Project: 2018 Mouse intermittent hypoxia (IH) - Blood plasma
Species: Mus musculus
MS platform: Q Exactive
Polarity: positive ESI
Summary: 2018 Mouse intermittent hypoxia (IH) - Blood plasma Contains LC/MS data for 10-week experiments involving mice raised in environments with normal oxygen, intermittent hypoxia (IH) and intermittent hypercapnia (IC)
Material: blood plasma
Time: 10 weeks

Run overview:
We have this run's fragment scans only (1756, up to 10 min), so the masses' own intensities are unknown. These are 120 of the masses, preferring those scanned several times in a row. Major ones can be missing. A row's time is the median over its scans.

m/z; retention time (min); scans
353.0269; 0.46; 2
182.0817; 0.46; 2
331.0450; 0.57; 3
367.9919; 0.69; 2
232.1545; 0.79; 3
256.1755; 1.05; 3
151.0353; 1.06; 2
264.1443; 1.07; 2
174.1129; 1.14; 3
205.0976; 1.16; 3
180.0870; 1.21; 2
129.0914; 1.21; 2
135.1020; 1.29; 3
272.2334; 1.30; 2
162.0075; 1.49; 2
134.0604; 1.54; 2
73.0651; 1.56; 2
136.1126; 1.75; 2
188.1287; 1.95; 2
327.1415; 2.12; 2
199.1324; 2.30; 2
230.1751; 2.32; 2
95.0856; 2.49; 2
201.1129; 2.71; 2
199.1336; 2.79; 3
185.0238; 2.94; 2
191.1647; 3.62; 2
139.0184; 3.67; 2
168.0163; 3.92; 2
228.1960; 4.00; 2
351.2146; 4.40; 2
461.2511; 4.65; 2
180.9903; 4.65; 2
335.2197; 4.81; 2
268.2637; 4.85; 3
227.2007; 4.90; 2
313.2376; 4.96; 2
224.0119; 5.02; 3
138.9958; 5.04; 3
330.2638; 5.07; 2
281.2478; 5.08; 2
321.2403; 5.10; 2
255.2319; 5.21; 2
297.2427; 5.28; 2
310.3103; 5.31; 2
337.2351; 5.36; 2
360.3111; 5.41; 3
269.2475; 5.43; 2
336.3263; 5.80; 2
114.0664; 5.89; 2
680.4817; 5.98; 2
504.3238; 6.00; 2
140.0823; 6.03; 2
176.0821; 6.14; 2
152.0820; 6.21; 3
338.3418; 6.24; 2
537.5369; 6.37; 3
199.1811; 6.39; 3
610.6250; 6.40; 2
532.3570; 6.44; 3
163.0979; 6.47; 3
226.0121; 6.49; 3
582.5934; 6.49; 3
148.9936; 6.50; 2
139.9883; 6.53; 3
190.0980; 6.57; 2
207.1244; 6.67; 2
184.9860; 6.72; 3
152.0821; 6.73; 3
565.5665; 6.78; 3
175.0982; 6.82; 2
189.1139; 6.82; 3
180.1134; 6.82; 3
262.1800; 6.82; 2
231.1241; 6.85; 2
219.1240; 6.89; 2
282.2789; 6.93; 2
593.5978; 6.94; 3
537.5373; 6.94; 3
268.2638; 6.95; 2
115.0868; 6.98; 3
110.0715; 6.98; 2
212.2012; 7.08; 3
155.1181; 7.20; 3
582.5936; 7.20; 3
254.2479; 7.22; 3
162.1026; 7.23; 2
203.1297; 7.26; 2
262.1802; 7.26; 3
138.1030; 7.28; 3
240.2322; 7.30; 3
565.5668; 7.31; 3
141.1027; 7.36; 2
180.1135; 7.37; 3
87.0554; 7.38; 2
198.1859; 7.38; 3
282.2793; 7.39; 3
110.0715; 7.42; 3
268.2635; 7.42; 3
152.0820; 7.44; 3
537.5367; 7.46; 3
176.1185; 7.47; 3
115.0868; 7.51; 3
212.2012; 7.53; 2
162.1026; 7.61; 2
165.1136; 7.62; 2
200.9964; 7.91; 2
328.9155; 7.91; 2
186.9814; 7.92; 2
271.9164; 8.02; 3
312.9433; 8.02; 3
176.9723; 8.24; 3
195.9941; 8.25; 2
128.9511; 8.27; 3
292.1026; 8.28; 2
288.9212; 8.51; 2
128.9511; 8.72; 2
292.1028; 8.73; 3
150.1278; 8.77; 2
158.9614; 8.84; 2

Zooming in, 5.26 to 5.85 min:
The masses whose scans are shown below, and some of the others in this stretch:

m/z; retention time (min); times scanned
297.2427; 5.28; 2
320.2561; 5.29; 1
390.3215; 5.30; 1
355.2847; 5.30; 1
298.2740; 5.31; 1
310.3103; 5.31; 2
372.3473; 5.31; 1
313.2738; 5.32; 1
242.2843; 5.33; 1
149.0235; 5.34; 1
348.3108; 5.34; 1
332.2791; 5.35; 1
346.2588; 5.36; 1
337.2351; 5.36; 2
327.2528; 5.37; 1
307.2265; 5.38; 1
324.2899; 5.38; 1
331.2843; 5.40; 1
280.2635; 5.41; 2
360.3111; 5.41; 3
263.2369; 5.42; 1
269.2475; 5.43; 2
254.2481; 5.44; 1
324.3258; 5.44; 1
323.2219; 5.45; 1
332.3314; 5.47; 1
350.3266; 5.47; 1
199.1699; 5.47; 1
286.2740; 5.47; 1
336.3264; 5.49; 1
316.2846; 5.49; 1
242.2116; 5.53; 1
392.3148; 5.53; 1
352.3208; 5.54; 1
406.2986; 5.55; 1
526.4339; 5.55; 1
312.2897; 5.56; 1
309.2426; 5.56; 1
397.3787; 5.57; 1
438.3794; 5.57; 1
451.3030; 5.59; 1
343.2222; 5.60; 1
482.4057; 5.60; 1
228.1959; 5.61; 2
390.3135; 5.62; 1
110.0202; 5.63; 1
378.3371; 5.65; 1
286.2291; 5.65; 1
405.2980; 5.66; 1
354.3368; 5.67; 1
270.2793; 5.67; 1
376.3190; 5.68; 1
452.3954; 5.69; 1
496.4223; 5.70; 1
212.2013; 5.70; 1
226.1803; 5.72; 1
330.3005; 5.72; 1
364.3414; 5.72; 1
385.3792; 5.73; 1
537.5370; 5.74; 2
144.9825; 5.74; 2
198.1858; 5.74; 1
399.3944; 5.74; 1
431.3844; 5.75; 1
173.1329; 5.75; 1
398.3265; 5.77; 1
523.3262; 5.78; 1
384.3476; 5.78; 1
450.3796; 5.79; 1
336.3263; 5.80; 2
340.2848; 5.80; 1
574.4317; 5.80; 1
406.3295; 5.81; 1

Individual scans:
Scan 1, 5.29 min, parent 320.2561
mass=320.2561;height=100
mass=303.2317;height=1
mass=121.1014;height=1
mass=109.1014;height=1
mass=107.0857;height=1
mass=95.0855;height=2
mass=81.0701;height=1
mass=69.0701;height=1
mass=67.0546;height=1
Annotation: Ion formula C18H35NNaO2+; adduct and structure open. Another ion of the same compound would help confirm this. (p = 0.97).
Fragment ions:
  67.0546 = C5H7+
  69.0701 = C5H9+
  81.0701 = C6H9+
  95.0855 = C7H11+
  107.0857 = C8H11+
  109.1014 = C8H13+
  121.1014 = C9H13+
  320.2561 = C18H35NNaO2+ (precursor)

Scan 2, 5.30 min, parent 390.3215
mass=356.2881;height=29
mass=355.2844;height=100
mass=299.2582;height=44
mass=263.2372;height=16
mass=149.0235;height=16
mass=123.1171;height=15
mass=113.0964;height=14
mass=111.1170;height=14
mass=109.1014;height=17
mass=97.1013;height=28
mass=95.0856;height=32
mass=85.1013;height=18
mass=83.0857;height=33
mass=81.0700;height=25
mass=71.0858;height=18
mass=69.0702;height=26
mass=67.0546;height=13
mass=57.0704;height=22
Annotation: Probably MG 18:1;O, C21H40O5, as [M+NH4]+. (p = 0.70).
Fragment ions:
  57.0704 = C4H9+
  67.0546 = C5H7+
  69.0702 = C5H9+
  71.0858 = C5H11+
  81.0700 = C6H9+
  83.0857 = C6H11+
  85.1013 = C6H13+
  95.0856 = C7H11+
  97.1013 = C7H13+
  109.1014 = C8H13+
  111.1170 = C8H15+
  113.0964 = C7H13O+
  123.1171 = C9H15+
  263.2372 = C18H31O+
  299.2582 = C18H35O3+ loss of C3H9NO2
  355.2844 = C21H39O4+ loss of H2O + NH3

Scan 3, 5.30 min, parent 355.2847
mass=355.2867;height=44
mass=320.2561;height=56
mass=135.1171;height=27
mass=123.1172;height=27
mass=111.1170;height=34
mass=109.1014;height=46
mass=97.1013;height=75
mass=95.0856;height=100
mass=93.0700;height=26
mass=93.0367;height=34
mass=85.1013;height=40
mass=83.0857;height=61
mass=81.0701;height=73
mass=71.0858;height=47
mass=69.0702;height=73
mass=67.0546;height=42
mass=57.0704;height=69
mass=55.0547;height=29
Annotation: Elutes with scan 2, and together they fit one molecule, C21H40O5, as [M+NH4]+ there and [M+H-H2O]+ here. The ion is then C21H39O4+.
Fragment ions:
  55.0547 = C4H7+
  57.0704 = C4H9+
  67.0546 = C5H7+
  69.0702 = C5H9+
  71.0858 = C5H11+
  81.0701 = C6H9+
  83.0857 = C6H11+
  85.1013 = C6H13+
  93.0700 = C7H9+
  95.0856 = C7H11+
  97.1013 = C7H13+
  109.1014 = C8H13+
  111.1170 = C8H15+
  123.1172 = C9H15+
  135.1171 = C10H15+
  355.2867 = C21H39O4+ (precursor)

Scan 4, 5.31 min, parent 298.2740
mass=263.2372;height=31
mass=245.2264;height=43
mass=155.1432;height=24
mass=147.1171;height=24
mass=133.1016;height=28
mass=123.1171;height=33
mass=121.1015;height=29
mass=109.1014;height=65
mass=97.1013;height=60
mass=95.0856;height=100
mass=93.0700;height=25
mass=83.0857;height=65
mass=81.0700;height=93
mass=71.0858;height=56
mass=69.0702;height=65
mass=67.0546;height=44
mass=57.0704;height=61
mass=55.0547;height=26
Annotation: Ion formula C18H36NO2+; adduct and structure open. (p = 1.00).
Fragment ions:
  55.0547 = C4H7+
  57.0704 = C4H9+
  67.0546 = C5H7+
  69.0702 = C5H9+
  71.0858 = C5H11+
  81.0700 = C6H9+
  83.0857 = C6H11+
  93.0700 = C7H9+
  95.0856 = C7H11+
  97.1013 = C7H13+
  109.1014 = C8H13+ loss of C10H23NO2
  121.1015 = C9H13+
  123.1171 = C9H15+ loss of C9H21NO2
  133.1016 = C10H13+
  147.1171 = C11H15+
  155.1432 = C10H19O+ loss of C8H17NO
  245.2264 = C18H29+ loss of 2 H2O + NH3
  263.2372 = C18H31O+ loss of H2O + NH3

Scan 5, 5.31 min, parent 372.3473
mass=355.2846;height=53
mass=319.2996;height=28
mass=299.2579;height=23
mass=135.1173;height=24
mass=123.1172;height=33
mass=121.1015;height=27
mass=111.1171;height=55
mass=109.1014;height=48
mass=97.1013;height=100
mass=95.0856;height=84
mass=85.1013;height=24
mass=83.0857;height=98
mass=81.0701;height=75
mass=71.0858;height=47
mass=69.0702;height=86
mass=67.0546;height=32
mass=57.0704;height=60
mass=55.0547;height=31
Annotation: Ion formula C22H46NO3+; adduct and structure open. (p = 0.99).
Fragment ions:
  55.0547 = C4H7+
  57.0704 = C4H9+
  67.0546 = C5H7+
  69.0702 = C5H9+
  71.0858 = C5H11+
  81.0701 = C6H9+
  83.0857 = C6H11+
  85.1013 = C6H13+
  95.0856 = C7H11+
  97.1013 = C7H13+
  109.1014 = C8H13+
  111.1171 = C8H15+
  121.1015 = C9H13+
  123.1172 = C9H15+
  135.1173 = C10H15+
  299.2579 = C18H35O3+ loss of C4H11N
  319.2996 = C22H39O+ loss of 2 H2O + NH3

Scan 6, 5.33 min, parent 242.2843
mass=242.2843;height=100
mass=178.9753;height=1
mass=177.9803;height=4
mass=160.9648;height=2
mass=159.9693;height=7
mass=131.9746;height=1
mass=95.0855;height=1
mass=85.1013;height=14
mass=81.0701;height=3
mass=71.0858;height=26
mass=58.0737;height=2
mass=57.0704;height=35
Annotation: Ion formula C16H36N+; adduct and structure open. (p = 1.00). Likely class: Organonitrogen compounds.
Fragment ions:
  57.0704 = C4H9+ loss of C12H27N
  71.0858 = C5H11+ loss of C11H25N
  85.1013 = C6H13+ loss of C10H23N
  242.2843 = C16H36N+ (precursor)

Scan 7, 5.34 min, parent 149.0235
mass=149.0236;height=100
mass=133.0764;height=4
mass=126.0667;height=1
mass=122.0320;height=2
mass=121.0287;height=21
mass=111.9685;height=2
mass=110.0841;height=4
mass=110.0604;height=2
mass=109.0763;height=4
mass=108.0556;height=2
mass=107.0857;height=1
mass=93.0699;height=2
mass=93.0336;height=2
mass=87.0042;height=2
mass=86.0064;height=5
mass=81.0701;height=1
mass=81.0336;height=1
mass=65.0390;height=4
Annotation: Ion formula C8H5O3+; adduct and structure open. (p = 0.99).
Fragment ions:
  65.0390 = C5H5+ loss of C3O3
  93.0336 = C6H5O+ loss of C2O2
  121.0287 = C7H5O2+ loss of CO
  149.0236 = C8H5O3+ (precursor)

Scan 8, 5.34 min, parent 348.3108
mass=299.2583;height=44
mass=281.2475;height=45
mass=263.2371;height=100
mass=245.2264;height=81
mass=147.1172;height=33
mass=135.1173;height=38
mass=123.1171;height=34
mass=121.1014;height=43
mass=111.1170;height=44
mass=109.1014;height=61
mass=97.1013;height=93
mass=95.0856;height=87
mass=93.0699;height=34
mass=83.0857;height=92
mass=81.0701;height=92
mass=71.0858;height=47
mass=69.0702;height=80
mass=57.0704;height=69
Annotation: Likely formula C19H38O4 ([M+NH4]+, ion C19H42NO4+). (p = 0.99). Likely class: Fatty Acyls.
Fragment ions:
  57.0704 = C4H9+
  69.0702 = C5H9+
  71.0858 = C5H11+
  81.0701 = C6H9+
  83.0857 = C6H11+
  93.0699 = C7H9+
  95.0856 = C7H11+
  97.1013 = C7H13+
  109.1014 = C8H13+
  111.1170 = C8H15+
  121.1014 = C9H13+
  123.1171 = C9H15+
  135.1173 = C10H15+
  147.1172 = C11H15+
  245.2264 = C18H29+
  263.2371 = C18H31O+
  281.2475 = C18H33O2+
  299.2583 = C18H35O3+
Possible structures for C19H38O4 [M+NH4]+ (probability):
  9-hydroxy-10-methoxyoctadecanoic acid, CCCCCCCCC(OC)C(O)CCCCCCCC(=O)O, p=0.23
  methyl 9,18-dihydroxyoctadecanoate, COC(=O)CCCCCCCC(O)CCCCCCCCCO, p=0.08
  10-hydroxy-9-methoxyoctadecanoic acid, CCCCCCCCC(O)C(CCCCCCCC(=O)O)OC, p=0.07
  methyl 10,18-dihydroxyoctadecanoate, COC(=O)CCCCCCCCC(O)CCCCCCCCO, p=0.04
  other, p=0.58

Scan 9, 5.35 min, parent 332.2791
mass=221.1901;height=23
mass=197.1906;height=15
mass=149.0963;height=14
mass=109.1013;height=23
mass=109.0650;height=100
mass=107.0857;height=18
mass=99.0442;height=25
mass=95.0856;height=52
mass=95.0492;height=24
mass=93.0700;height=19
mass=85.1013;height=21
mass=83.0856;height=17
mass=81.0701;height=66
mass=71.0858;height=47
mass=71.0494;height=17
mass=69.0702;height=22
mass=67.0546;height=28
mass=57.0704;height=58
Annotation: Likely formula C18H34O4 ([M+NH4]+, ion C18H38NO4+). (p = 0.91).
Fragment ions:
  57.0704 = C4H9+
  67.0546 = C5H7+
  69.0702 = C5H9+
  71.0494 = C4H7O+
  71.0858 = C5H11+
  81.0701 = C6H9+
  83.0856 = C6H11+
  85.1013 = C6H13+
  93.0700 = C7H9+
  95.0492 = C6H7O+
  95.0856 = C7H11+
  99.0442 = C5H7O2+
  107.0857 = C8H11+
  109.0650 = C7H9O+
  109.1013 = C8H13+
  149.0963 = C10H13O+
  197.1906 = C13H25O+ loss of C5H13NO3
  221.1901 = C15H25O+

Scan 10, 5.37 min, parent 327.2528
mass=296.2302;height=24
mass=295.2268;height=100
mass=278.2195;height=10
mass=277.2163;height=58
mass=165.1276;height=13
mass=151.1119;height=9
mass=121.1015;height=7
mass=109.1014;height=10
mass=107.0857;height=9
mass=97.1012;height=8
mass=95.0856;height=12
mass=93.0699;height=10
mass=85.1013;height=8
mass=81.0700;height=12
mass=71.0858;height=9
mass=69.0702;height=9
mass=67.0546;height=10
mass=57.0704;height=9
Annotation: Likely formula C19H34O4 ([M+H]+, ion C19H35O4+). (p = 0.97). Likely class: Fatty Acyls.
Fragment ions:
  57.0704 = C4H9+
  67.0546 = C5H7+
  69.0702 = C5H9+
  71.0858 = C5H11+
  81.0700 = C6H9+
  85.1013 = C6H13+
  93.0699 = C7H9+
  95.0856 = C7H11+
  97.1012 = C7H13+
  107.0857 = C8H11+
  109.1014 = C8H13+
  121.1015 = C9H13+
  151.1119 = C10H15O+ loss of C9H20O3
  165.1276 = C11H17O+ loss of C8H18O3
  277.2163 = C18H29O2+
  295.2268 = C18H31O3+ loss of CH4O
Possible structures for C19H34O4 [M+H]+ (probability):
  methyl 9,12-dioxooctadecanoate, CCCCCCC(=O)CCC(=O)CCCCCCCC(=O)OC, p=0.22
  methyl 8,11-dioxooctadecanoate, CCCCCCCC(=O)CCC(=O)CCCCCCC(=O)OC, p=0.03
  other, p=0.75

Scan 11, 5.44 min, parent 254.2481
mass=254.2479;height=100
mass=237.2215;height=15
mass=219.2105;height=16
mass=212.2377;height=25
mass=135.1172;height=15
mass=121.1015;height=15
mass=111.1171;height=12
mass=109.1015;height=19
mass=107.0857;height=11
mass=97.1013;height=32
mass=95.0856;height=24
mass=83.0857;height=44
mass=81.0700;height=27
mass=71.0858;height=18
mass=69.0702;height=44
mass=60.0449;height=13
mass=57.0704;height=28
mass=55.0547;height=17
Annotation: Likely formula C16H31NO ([M+H]+, ion C16H32NO+). (p = 0.74). Likely class: Fatty Acyls.
Fragment ions:
  55.0547 = C4H7+ loss of C12H25NO
  57.0704 = C4H9+ loss of C12H23NO
  60.0449 = C2H6NO+ loss of C14H26
  69.0702 = C5H9+ loss of C11H23NO
  71.0858 = C5H11+ loss of C11H21NO
  81.0700 = C6H9+ loss of C10H23NO
  83.0857 = C6H11+ loss of C10H21NO
  95.0856 = C7H11+ loss of C9H21NO
  97.1013 = C7H13+ loss of C9H19NO
  107.0857 = C8H11+
  109.1015 = C8H13+ loss of C8H19NO
  111.1171 = C8H15+ loss of C8H17NO
  121.1015 = C9H13+
  135.1172 = C10H15+
  212.2377 = C14H30N+ loss of C2H2O
  219.2105 = C16H27+ loss of H2O + NH3
  237.2215 = C16H29O+ loss of NH3
  254.2479 = C16H32NO+ (precursor)

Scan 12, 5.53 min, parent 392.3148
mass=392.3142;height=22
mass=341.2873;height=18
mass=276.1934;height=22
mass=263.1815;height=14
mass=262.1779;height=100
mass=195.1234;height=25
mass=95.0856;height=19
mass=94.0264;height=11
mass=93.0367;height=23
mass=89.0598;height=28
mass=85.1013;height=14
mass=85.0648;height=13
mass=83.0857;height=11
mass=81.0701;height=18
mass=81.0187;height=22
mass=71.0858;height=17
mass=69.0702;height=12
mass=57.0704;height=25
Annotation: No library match. No formula scored well. Small ions: 95.0856 C7H11+, 89.0598 C4H9O2+, 85.1013 C6H13+, 85.0648 C5H9O+, 83.0857 C6H11+, 81.0701 C6H9+, 71.0858 C5H11+, 69.0702 C5H9+, 57.0704 C4H9+. Often a marker: 89.0598 (polyethylene glycol unit); isomers are possible.

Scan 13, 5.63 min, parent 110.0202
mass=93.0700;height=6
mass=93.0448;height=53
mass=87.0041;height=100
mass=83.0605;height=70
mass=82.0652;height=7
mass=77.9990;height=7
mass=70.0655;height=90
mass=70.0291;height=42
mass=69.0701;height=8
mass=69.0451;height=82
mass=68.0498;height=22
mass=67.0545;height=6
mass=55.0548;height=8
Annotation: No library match. No formula scored well. Small ions: 70.0291 C3H4NO+.

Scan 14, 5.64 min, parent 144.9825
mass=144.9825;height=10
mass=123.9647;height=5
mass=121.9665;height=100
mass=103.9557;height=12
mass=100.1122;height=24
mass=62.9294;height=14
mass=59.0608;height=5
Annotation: Likely inorganic or metal-containing ion. (p = 0.80)

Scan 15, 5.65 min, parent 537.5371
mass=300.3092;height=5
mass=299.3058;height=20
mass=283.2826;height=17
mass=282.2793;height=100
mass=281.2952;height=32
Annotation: Tentatively N-[2-(hexadecanoylamino)ethyl]hexadecanamide, CCCCCCCCCCCCCCCC(=O)NCCNC(=O)CCCCCCCCCCCCCCC or a related isomer (C34H68N2O2, [M+H]+). (p = 0.68). Likely class: Fatty Acyls.
Fragment ions:
  281.2952 = C18H37N2+
  282.2793 = C18H36NO+
  299.3058 = C18H39N2O+

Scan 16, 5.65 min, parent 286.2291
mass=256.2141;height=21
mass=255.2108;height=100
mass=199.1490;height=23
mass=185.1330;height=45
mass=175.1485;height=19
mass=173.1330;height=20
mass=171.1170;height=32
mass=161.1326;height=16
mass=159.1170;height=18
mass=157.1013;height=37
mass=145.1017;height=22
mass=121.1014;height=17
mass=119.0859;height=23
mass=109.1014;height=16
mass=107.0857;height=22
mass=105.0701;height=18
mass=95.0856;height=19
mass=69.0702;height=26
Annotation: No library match. No formula scored well. Small ions: 173.1330 C13H17+, 171.1170 C13H15+, 161.1326 C12H17+, 159.1170 C12H15+, 157.1013 C12H13+, 145.1017 C11H13+, 121.1014 C9H13+, 119.0859 C9H11+, 109.1014 C8H13+, 107.0857 C8H11+, 105.0701 C8H9+, 95.0856 C7H11+, 69.0702 C5H9+.

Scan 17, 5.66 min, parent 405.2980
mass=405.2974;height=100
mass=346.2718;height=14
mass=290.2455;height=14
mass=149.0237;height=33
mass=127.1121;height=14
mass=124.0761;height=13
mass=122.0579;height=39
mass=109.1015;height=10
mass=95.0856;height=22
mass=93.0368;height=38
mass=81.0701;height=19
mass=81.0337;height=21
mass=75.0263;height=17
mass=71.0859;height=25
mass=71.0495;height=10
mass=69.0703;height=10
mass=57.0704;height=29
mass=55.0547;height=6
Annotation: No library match. No formula scored well. Small ions: 127.1121 C8H15O+, 124.0761 C7H10NO+, 109.1015 C8H13+, 95.0856 C7H11+, 81.0701 C6H9+, 81.0337 C5H5O+, 71.0859 C5H11+, 71.0495 C4H7O+, 69.0703 C5H9+, 57.0704 C4H9+, 55.0547 C4H7+.

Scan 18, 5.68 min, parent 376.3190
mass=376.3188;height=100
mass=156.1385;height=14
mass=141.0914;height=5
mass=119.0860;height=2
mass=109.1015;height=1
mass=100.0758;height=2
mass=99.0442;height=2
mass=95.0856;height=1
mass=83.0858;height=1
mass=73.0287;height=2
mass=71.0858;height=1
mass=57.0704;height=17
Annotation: Ion formula probably C22H43NNaO2+. (p = 0.63).
Fragment ions:
  57.0704 = C4H9+
  71.0858 = C5H11+
  73.0287 = C3H5O2+
  83.0858 = C6H11+
  95.0856 = C7H11+
  99.0442 = C5H7O2+
  100.0758 = C5H10NO+
  109.1015 = C8H13+
  119.0860 = C9H11+
  141.0914 = C8H13O2+
  156.1385 = C9H18NO+
  376.3188 = C22H43NNaO2+ (precursor)

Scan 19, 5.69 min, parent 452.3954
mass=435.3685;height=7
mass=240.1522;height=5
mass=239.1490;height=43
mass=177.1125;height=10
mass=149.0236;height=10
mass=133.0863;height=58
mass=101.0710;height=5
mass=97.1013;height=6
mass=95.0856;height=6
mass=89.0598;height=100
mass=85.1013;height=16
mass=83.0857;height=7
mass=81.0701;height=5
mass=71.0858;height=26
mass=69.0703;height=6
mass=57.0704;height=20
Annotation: Tentatively CCCCCCCCCCCCCCOCCOCCOCCOCCOCCO or a related isomer (C24H50O6, [M+NH4]+). (p = 0.54). Likely class: Organooxygen compounds.
Fragment ions:
  57.0704 = C4H9+
  69.0703 = C5H9+
  71.0858 = C5H11+
  81.0701 = C6H9+
  83.0857 = C6H11+
  85.1013 = C6H13+
  95.0856 = C7H11+
  97.1013 = C7H13+
  239.1490 = C10H23O6+
  435.3685 = C24H51O6+ loss of NH3

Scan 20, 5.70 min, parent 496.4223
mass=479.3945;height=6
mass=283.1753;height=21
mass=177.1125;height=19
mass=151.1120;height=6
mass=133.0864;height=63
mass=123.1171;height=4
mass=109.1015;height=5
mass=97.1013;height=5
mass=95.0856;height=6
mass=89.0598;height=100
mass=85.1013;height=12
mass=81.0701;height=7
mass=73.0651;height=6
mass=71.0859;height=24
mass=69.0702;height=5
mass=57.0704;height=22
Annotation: Tentatively 3,6,9,12,15,18-Hexaoxadotriacontan-1-ol, CCCCCCCCCCCCCCOCCOCCOCCOCCOCCOCCO or a related isomer (C26H54O7, [M+NH4]+). (p = 0.57). Likely class: Organooxygen compounds.
Fragment ions:
  57.0704 = C4H9+
  69.0702 = C5H9+
  71.0859 = C5H11+
  73.0651 = C4H9O+
  81.0701 = C6H9+
  85.1013 = C6H13+
  95.0856 = C7H11+
  97.1013 = C7H13+
  109.1015 = C8H13+
  123.1171 = C9H15+
  151.1120 = C10H15O+
  283.1753 = C12H27O7+
  479.3945 = C26H55O7+ loss of NH3

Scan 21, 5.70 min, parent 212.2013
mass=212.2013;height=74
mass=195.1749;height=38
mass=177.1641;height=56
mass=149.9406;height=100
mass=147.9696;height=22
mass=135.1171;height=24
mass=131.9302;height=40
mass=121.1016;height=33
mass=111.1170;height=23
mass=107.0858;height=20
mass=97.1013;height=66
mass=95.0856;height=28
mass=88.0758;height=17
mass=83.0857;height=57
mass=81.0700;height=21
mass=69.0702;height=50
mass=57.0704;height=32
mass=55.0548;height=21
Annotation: Ion formula probably C13H26NO+. A better scan would help confirm this. (p = 0.88).
Fragment ions:
  55.0548 = C4H7+ loss of C9H19NO
  57.0704 = C4H9+ loss of C9H17NO
  69.0702 = C5H9+ loss of C8H17NO
  81.0700 = C6H9+ loss of C7H17NO
  83.0857 = C6H11+ loss of C7H15NO
  88.0758 = C4H10NO+ loss of C9H16
  95.0856 = C7H11+ loss of C6H15NO
  97.1013 = C7H13+ loss of C6H13NO
  107.0858 = C8H11+
  111.1170 = C8H15+ loss of C5H11NO
  135.1171 = C10H15+
  177.1641 = C13H21+ loss of H2O + NH3
  195.1749 = C13H23O+ loss of NH3
  212.2013 = C13H26NO+ (precursor)

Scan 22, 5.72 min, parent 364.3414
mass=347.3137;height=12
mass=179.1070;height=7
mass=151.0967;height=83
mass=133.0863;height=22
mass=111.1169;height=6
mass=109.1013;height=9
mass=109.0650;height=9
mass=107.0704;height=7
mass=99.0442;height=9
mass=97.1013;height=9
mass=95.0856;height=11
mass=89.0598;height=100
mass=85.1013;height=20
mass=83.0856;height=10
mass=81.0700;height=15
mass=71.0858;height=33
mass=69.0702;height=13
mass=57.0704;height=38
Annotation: Tentatively 2-[2-(2-tetradecoxyethoxy)ethoxy]ethanol, CCCCCCCCCCCCCCOCCOCCOCCO or a related isomer (C20H42O4, [M+NH4]+). (p = 0.62). Likely class: Organooxygen compounds.
Fragment ions:
  57.0704 = C4H9+
  69.0702 = C5H9+
  71.0858 = C5H11+
  81.0700 = C6H9+
  83.0856 = C6H11+
  85.1013 = C6H13+
  95.0856 = C7H11+
  97.1013 = C7H13+
  99.0442 = C5H7O2+
  107.0704 = C4H11O3+
  109.0650 = C7H9O+
  109.1013 = C8H13+
  111.1169 = C8H15+
  151.0967 = C6H15O4+

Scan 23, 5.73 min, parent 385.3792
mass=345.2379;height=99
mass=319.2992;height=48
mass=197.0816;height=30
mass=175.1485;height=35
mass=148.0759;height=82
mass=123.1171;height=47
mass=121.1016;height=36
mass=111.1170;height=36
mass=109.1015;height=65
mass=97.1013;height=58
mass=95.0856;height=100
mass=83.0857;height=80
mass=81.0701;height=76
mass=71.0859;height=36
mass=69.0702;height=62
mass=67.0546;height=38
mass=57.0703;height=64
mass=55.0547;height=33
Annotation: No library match. No formula scored well. Small ions: 123.1171 C9H15+, 121.1016 C9H13+, 111.1170 C8H15+, 109.1015 C8H13+, 97.1013 C7H13+, 95.0856 C7H11+, 83.0857 C6H11+, 81.0701 C6H9+, 71.0859 C5H11+, 69.0702 C5H9+, 67.0546 C5H7+, 57.0703 C4H9+, 55.0547 C4H7+.

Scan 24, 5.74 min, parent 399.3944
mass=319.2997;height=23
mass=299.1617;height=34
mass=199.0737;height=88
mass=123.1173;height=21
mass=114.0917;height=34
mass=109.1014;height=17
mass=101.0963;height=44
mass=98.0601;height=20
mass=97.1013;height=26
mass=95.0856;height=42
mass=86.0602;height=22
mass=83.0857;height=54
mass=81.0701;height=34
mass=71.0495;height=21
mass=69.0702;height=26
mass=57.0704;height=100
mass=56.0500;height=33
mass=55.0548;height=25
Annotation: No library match. No formula scored well. Small ions: 123.1173 C9H15+, 114.0917 C6H12NO+, 109.1014 C8H13+, 101.0963 C6H13O+, 98.0601 C5H8NO+, 97.1013 C7H13+, 95.0856 C7H11+, 86.0602 C4H8NO+, 83.0857 C6H11+, 81.0701 C6H9+, 71.0495 C4H7O+, 69.0702 C5H9+, 57.0704 C4H9+, 56.0500 C3H6N+, 55.0548 C4H7+.

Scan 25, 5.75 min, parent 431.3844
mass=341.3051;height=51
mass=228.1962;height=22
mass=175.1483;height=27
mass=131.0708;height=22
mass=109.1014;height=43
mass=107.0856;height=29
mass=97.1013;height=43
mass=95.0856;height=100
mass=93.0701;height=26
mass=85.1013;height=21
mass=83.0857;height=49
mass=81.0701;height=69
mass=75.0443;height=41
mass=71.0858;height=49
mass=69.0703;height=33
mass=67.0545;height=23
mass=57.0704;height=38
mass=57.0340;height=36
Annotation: Ion formula probably C24H51N2O4+. (p = 0.58).
Fragment ions:
  57.0340 = C3H5O+
  57.0704 = C4H9+
  67.0545 = C5H7+
  69.0703 = C5H9+
  71.0858 = C5H11+
  75.0443 = C3H7O2+
  81.0701 = C6H9+
  83.0857 = C6H11+
  85.1013 = C6H13+
  93.0701 = C7H9+
  95.0856 = C7H11+
  97.1013 = C7H13+
  107.0856 = C8H11+
  109.1014 = C8H13+
  131.0708 = C6H11O3+
  175.1483 = C13H19+
  228.1962 = C13H26NO2+
  341.3051 = C21H41O3+ loss of C3H10N2O

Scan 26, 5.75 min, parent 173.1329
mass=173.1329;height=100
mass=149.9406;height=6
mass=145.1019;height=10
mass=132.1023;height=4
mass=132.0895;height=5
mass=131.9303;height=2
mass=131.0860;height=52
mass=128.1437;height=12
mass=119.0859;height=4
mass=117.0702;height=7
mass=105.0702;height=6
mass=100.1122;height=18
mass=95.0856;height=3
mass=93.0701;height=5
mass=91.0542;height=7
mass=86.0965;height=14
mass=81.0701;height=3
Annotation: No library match. No formula scored well. Precursor loses C2H4 to 145.1019, C3H6 to 131.0860, C4H8 to 117.0702, C5H8 to 105.0702. Small ions: 145.1019 C11H13+, 131.0860 C10H11+, 119.0859 C9H11+, 117.0702 C9H9+, 105.0702 C8H9+, 95.0856 C7H11+, 93.0701 C7H9+, 91.0542 C7H7+, 81.0701 C6H9+.

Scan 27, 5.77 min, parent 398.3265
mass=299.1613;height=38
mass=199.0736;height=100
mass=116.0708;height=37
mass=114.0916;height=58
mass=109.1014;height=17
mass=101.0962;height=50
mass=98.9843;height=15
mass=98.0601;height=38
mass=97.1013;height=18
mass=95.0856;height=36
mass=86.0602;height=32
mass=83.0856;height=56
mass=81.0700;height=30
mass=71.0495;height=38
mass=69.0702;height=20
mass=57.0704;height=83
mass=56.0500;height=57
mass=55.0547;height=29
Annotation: Ion formula probably C23H44NO4+. (p = 0.56).
Fragment ions:
  55.0547 = C4H7+
  56.0500 = C3H6N+
  57.0704 = C4H9+
  69.0702 = C5H9+
  71.0495 = C4H7O+
  81.0700 = C6H9+
  83.0856 = C6H11+
  86.0602 = C4H8NO+
  95.0856 = C7H11+
  97.1013 = C7H13+
  98.0601 = C5H8NO+
  101.0962 = C6H13O+
  109.1014 = C8H13+
  114.0916 = C6H12NO+
  116.0708 = C5H10NO2+

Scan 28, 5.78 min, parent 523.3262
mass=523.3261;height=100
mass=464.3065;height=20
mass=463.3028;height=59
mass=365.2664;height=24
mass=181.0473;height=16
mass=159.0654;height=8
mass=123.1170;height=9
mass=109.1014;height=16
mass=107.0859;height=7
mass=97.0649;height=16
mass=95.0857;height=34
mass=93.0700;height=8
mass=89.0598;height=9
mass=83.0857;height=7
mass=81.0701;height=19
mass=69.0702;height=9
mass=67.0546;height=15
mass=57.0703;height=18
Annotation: Likely formula C27H48O8 ([M+Na]+, ion C27H48NaO8+). (p = 0.97).
Fragment ions:
  57.0703 = C4H9+
  67.0546 = C5H7+
  69.0702 = C5H9+
  81.0701 = C6H9+
  83.0857 = C6H11+
  93.0700 = C7H9+
  95.0857 = C7H11+
  97.0649 = C6H9O+
  107.0859 = C8H11+
  109.1014 = C8H13+
  123.1170 = C9H15+
  159.0654 = C7H11O4+
  181.0473 = C7H10NaO4+
  365.2664 = C20H38NaO4+ loss of C7H10O4
  463.3028 = C25H44NaO6+ loss of C2H4O2
  523.3261 = C27H48NaO8+ (precursor)
Possible structures for C27H48O8 [M+Na]+ (probability):
  2,3-diacetyloxypropyl 12-acetyloxyoctadecanoate, CCCCCCC(CCCCCCCCCCC(=O)OCC(COC(C)=O)OC(C)=O)OC(C)=O, p=0.11
  CCCCCCCC(CCCCCCCCCC(=O)OCC(COC(C)=O)OC(C)=O)OC(C)=O, p=0.05
  2,3-diacetyloxypropyl 3-acetyloxyoctadecanoate, CCCCCCCCCCCCCCCC(CC(=O)OCC(COC(C)=O)OC(C)=O)OC(C)=O, p=0.03
  other, p=0.81

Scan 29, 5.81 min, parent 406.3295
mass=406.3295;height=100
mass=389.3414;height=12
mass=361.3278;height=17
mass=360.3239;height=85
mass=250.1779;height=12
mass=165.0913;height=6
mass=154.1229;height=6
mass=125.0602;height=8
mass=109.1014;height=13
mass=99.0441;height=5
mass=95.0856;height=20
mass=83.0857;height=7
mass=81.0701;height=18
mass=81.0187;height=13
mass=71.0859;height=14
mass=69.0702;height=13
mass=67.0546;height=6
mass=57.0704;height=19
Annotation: Ion formula probably C23H45NNaO3+. (p = 0.55).
Fragment ions:
  57.0704 = C4H9+
  67.0546 = C5H7+
  69.0702 = C5H9+
  71.0859 = C5H11+
  81.0701 = C6H9+
  83.0857 = C6H11+
  95.0856 = C7H11+
  99.0441 = C5H7O2+
  109.1014 = C8H13+
  125.0602 = C7H9O2+
  154.1229 = C9H16NO+
  165.0913 = C10H13O2+
  250.1779 = C13H25NNaO2+ loss of C10H20O
  360.3239 = C22H43NNaO+ loss of CH2O2
  406.3295 = C23H45NNaO3+ (precursor)
Possible structures for C23H45NO3 [M+Na]+ (probability):
  Serinolamide A, CCCCCCCCCCCCCC=CCCC(=O)N(C)C(CO)COC, p=0.16
  other, p=0.84

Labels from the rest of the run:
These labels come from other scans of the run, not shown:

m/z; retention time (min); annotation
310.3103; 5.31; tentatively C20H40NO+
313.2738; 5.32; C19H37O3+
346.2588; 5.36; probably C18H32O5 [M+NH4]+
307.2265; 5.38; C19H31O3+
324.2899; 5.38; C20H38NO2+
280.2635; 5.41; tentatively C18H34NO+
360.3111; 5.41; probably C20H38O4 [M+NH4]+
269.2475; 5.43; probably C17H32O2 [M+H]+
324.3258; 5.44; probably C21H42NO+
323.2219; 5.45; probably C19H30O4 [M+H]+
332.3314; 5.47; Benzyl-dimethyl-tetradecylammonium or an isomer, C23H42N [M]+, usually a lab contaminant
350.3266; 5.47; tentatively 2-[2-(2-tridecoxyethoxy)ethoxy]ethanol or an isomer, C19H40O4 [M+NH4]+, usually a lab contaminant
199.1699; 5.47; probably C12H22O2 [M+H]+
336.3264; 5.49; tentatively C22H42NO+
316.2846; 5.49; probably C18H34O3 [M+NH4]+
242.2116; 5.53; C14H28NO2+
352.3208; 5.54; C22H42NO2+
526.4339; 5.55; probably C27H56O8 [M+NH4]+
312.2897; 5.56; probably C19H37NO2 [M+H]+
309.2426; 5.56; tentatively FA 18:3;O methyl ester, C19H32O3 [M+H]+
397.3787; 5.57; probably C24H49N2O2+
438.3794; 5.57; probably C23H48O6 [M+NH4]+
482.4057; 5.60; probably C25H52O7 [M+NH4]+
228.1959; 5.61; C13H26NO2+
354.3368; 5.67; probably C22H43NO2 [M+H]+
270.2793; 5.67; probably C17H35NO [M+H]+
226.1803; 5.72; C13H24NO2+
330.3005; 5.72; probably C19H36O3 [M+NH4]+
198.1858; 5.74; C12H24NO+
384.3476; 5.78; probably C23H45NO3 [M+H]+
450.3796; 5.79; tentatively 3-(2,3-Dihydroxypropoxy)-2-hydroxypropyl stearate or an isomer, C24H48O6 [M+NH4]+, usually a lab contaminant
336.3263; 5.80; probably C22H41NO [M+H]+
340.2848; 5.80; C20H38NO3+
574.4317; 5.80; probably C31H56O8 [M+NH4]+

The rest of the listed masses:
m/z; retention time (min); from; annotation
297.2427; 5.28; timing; probably [M+H-H2O]+ of the molecule that gives 332.2791 (C18H34O4)
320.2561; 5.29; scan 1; probably C18H35NNaO2+
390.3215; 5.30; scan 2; likely MG 18:1;O, C21H40O5 [M+NH4]+
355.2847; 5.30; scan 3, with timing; probably [M+H-H2O]+ of the molecule that gives 390.3215 (likely MG 18:1;O)
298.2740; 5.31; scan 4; C18H36NO2+
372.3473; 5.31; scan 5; C22H46NO3+
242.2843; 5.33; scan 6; C16H36N+
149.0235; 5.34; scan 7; C8H5O3+
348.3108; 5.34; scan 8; probably C19H38O4 [M+NH4]+
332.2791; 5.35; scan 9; probably C18H34O4 [M+NH4]+
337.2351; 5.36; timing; probably [M+Na]+ of the molecule that gives 332.2791 (C18H34O4)
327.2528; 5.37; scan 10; probably C19H34O4 [M+H]+
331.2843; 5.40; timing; probably [M+H]+ of the molecule that gives 348.3108 (C19H38O4)
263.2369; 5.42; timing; probably [M+H-2H2O]+ of the molecule that gives 316.2846 (C18H34O3)
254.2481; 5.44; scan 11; probably C16H31NO [M+H]+
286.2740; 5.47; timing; probably [M+NH4]+ of the molecule that gives 269.2475 (C17H32O2)
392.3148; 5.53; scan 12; unknown
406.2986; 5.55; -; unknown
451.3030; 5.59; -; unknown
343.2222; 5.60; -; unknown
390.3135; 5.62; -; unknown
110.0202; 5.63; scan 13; unknown
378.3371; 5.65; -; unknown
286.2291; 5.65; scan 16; unknown
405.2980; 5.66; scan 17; unknown
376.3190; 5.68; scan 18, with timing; probably [M+Na]+ of the molecule that gives 354.3368 (C22H43NO2)
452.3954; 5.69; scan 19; tentatively CCCCCCCCCCCCCCOCCOCCOCCOCCOCCO or an isomer, C24H50O6 [M+NH4]+, usually a lab contaminant
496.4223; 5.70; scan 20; tentatively 3,6,9,12,15,18-Hexaoxadotriacontan-1-ol or an isomer, C26H54O7 [M+NH4]+, usually a lab contaminant
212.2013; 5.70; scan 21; tentatively C13H26NO+
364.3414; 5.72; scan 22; tentatively 2-[2-(2-tetradecoxyethoxy)ethoxy]ethanol or an isomer, C20H42O4 [M+NH4]+, usually a lab contaminant
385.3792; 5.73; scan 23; unknown
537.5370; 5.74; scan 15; tentatively N-[2-(hexadecanoylamino)ethyl]hexadecanamide or an isomer, C34H68N2O2 [M+H]+, usually a lab contaminant
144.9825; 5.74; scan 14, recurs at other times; probably an inorganic or metal-containing ion (perhaps background, or a peak's tail)
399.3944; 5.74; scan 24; unknown
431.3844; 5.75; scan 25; tentatively C24H51N2O4+
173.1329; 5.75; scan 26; unknown
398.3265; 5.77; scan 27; tentatively C23H44NO4+
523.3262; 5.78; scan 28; probably C27H48O8 [M+Na]+
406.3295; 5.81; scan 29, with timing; probably [M+Na]+ of the molecule that gives 384.3476 (C23H45NO3)

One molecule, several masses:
- At 5.30 min, 2 masses probably come from one molecule, likely MG 18:1;O (C21H40O5): 390.3215 [M+NH4]+ and 355.2847 [M+H-H2O]+.
- At 5.34 min, 2 masses probably come from one molecule, C19H38O4: 348.3108 [M+NH4]+ and 331.2843 [M+H]+.
- At 5.35 min, 3 masses probably come from one molecule, C18H34O4: 332.2791 [M+NH4]+, 337.2351 [M+Na]+ and 297.2427 [M+H-H2O]+.
- At 5.43 min, 2 masses probably come from one molecule, C17H32O2: 269.2475 [M+H]+ and 286.2740 [M+NH4]+.
- At 5.49 min, 2 masses probably come from one molecule, C18H34O3: 316.2846 [M+NH4]+ and 263.2369 [M+H-2H2O]+.
- At 5.67 min, 2 masses probably come from one molecule, C22H43NO2: 354.3368 [M+H]+ and 376.3190 [M+Na]+.
- At 5.78 min, 2 masses probably come from one molecule, C23H45NO3: 384.3476 [M+H]+ and 406.3295 [M+Na]+.